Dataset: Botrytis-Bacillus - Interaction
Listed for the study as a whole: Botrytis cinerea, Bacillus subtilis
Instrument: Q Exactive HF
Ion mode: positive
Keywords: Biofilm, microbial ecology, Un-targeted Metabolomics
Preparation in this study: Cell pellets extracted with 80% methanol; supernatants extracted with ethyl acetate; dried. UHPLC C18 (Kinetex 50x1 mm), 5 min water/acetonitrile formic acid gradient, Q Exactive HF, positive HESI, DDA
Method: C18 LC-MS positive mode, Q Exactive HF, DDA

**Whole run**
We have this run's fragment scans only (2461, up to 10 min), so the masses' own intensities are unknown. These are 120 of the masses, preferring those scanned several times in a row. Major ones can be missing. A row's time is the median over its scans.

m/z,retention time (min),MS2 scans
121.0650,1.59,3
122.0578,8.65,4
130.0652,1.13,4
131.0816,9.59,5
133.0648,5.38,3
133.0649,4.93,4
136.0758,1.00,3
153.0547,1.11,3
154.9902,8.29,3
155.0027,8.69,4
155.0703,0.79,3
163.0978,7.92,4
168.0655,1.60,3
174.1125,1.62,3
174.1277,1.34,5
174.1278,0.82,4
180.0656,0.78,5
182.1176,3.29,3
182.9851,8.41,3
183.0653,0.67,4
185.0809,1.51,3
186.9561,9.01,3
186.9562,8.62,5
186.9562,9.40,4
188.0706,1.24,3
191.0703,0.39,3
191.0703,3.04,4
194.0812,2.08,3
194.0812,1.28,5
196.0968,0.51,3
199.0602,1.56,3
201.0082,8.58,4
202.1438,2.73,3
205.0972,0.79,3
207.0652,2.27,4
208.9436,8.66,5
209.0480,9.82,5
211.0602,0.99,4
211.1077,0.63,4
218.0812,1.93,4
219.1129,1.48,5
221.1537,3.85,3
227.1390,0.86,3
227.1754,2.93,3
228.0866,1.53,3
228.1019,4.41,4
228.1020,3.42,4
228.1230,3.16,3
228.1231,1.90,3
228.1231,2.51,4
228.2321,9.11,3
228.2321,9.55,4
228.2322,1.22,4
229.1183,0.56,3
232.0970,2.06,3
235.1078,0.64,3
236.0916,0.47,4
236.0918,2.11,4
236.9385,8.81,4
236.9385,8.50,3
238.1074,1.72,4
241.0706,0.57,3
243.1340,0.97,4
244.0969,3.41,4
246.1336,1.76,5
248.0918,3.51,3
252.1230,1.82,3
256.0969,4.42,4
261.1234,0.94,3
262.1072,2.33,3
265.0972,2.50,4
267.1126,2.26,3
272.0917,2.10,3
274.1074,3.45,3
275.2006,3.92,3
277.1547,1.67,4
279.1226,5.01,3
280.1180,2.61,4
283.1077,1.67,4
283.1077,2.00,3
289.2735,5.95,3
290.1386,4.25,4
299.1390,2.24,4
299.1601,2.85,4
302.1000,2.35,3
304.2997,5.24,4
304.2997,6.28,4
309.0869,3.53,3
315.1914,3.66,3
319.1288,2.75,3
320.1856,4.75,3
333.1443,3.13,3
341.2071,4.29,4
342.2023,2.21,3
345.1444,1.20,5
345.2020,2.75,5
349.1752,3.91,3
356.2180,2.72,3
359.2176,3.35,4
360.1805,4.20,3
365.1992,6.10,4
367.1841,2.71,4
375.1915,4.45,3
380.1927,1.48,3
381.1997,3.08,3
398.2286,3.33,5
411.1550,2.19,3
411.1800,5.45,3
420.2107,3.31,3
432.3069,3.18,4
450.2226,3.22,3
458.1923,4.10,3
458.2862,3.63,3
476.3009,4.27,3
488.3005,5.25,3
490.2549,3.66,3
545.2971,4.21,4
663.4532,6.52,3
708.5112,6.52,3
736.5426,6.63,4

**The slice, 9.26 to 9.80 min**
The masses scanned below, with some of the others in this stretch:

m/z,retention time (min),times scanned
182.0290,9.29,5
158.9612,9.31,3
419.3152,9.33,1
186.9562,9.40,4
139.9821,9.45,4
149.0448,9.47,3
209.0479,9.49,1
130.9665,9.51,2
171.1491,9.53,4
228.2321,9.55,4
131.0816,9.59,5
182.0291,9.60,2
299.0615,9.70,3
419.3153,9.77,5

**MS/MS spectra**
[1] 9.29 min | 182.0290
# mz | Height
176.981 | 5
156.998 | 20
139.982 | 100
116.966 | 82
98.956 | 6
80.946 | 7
Reads as inorganic or metal-containing ion.

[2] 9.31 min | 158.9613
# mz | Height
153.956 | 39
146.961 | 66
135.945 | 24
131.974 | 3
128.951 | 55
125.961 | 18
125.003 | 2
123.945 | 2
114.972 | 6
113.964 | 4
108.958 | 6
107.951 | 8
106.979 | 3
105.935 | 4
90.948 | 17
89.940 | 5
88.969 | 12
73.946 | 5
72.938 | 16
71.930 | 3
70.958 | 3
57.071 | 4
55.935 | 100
Reads as inorganic or metal-containing ion.

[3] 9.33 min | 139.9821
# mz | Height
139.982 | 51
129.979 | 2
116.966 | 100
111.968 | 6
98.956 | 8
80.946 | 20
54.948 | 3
Reads as inorganic or metal-containing ion.

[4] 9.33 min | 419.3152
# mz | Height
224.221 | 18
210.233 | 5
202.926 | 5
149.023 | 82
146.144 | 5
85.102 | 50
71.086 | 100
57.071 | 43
Ion C26H43O4+, likely [M+H]+ of C26H42O4; structure open. Likely class: Benzene and substituted derivatives.
Peak formulas, by exact mass: 149.023 C8H5O3+ | 85.102 C6H13+ | 71.086 C5H11+ | 57.071 C4H9+

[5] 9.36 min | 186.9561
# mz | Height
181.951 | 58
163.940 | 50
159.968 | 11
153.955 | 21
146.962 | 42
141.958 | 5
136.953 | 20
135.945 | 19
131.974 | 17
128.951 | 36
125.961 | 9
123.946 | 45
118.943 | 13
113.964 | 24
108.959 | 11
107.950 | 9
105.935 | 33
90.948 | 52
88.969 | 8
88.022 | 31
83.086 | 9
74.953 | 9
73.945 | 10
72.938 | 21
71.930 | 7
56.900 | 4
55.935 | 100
Reads as inorganic or metal-containing ion.

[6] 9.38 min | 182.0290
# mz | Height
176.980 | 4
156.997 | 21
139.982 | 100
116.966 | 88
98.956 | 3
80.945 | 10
Reads as inorganic or metal-containing ion.

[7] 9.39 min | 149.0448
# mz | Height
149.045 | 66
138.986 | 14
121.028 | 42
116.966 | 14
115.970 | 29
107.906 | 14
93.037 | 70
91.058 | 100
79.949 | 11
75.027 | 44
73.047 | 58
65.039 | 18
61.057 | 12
Unassigned.

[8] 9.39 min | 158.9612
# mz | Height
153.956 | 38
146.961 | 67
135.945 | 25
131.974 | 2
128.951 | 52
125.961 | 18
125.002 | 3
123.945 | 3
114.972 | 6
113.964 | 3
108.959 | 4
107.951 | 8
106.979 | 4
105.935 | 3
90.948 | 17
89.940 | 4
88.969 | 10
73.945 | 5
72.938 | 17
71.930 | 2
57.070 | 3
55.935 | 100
Reads as inorganic or metal-containing ion.

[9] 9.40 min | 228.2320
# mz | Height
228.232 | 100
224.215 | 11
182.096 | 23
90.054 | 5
Ion formula probably C14H30NO+. This scan alone may not settle the call.

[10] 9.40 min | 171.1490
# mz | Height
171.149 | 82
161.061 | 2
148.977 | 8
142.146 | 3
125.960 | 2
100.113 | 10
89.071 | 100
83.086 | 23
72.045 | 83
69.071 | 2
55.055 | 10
Ion C9H19N2O+, likely [M+H]+ of C9H18N2O; structure open.
Ranked candidates for C9H18N2O [M+H]+: 3-Cyclohexyl-1,1-dimethylurea, CN(C)C(=O)NC1CCCCC1 (0.28) | not listed (0.72)
Peak formulas, by exact mass: 171.149 precursor | 100.113 C6H14N+ | 89.071 C3H9N2O+ | 83.086 C6H11+ | 72.045 C3H6NO+ | 55.055 C4H7+

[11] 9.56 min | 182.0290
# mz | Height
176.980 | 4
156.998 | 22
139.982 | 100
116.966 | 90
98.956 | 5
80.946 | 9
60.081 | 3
Reads as inorganic or metal-containing ion.

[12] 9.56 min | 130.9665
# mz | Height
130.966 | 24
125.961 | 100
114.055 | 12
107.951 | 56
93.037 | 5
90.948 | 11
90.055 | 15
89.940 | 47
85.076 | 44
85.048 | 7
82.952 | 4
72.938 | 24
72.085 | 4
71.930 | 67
Reads as inorganic or metal-containing ion.

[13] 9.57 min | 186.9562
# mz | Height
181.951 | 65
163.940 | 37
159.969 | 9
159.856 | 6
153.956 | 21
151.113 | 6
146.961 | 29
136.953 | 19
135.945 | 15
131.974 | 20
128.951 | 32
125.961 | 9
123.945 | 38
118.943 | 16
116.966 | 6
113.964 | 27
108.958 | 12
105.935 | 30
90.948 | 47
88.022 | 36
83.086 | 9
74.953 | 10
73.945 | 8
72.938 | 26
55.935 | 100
Reads as inorganic or metal-containing ion.

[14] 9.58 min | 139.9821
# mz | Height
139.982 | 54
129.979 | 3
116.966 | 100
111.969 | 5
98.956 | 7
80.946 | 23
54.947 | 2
Reads as inorganic or metal-containing ion.

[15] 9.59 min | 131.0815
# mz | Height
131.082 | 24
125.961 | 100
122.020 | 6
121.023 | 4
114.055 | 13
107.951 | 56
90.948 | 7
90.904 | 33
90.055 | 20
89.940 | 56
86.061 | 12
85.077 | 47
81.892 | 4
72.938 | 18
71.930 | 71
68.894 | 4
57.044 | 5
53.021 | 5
Ion C5H11N2O2+, likely [M+H]+ of C5H10N2O2; structure open. Much of the strong signal is not assigned to this ion.

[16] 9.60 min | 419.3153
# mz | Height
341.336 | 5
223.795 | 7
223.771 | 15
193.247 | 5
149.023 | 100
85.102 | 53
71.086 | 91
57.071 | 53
Ion C26H43O4+, likely [M+H]+ of C26H42O4; structure open. Likely class: Benzene and substituted derivatives.
Peak formulas, by exact mass: 149.023 C8H5O3+ | 85.102 C6H13+ | 71.086 C5H11+ | 57.071 C4H9+

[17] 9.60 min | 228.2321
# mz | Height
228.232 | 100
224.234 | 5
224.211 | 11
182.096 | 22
Ion formula C14H30NO+; adduct and structure open. This scan alone may not settle the call.

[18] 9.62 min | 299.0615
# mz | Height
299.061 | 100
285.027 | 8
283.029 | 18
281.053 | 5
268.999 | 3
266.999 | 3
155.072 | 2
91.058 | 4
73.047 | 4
Reads as metal adduct ion.

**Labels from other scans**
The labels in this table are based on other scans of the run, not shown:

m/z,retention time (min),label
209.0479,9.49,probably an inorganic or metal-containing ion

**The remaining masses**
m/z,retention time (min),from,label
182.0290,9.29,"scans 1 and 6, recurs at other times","probably an inorganic or metal-containing ion (perhaps background, or a peak's tail)"
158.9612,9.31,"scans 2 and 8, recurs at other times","probably an inorganic or metal-containing ion (perhaps background, or a peak's tail)"
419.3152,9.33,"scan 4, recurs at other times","probably C26H42O4 [M+H]+ (perhaps background, or a peak's tail)"
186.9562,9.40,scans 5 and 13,probably an inorganic or metal-containing ion
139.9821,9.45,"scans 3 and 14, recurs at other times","probably an inorganic or metal-containing ion (perhaps background, or a peak's tail)"
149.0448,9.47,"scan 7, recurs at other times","unknown (perhaps background, or a peak's tail)"
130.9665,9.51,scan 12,probably an inorganic or metal-containing ion
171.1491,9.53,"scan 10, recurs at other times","probably C9H18N2O [M+H]+ (perhaps background, or a peak's tail)"
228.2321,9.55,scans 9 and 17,tentatively C14H30NO+
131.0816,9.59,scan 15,probably C5H10N2O2 [M+H]+ (the spectrum may be mixed)
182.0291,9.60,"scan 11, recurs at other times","probably an inorganic or metal-containing ion (perhaps background, or a peak's tail)"
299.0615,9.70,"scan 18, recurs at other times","probably a metal adduct ion (perhaps background, or a peak's tail)"
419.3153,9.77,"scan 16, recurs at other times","probably C26H42O4 [M+H]+ (perhaps background, or a peak's tail)"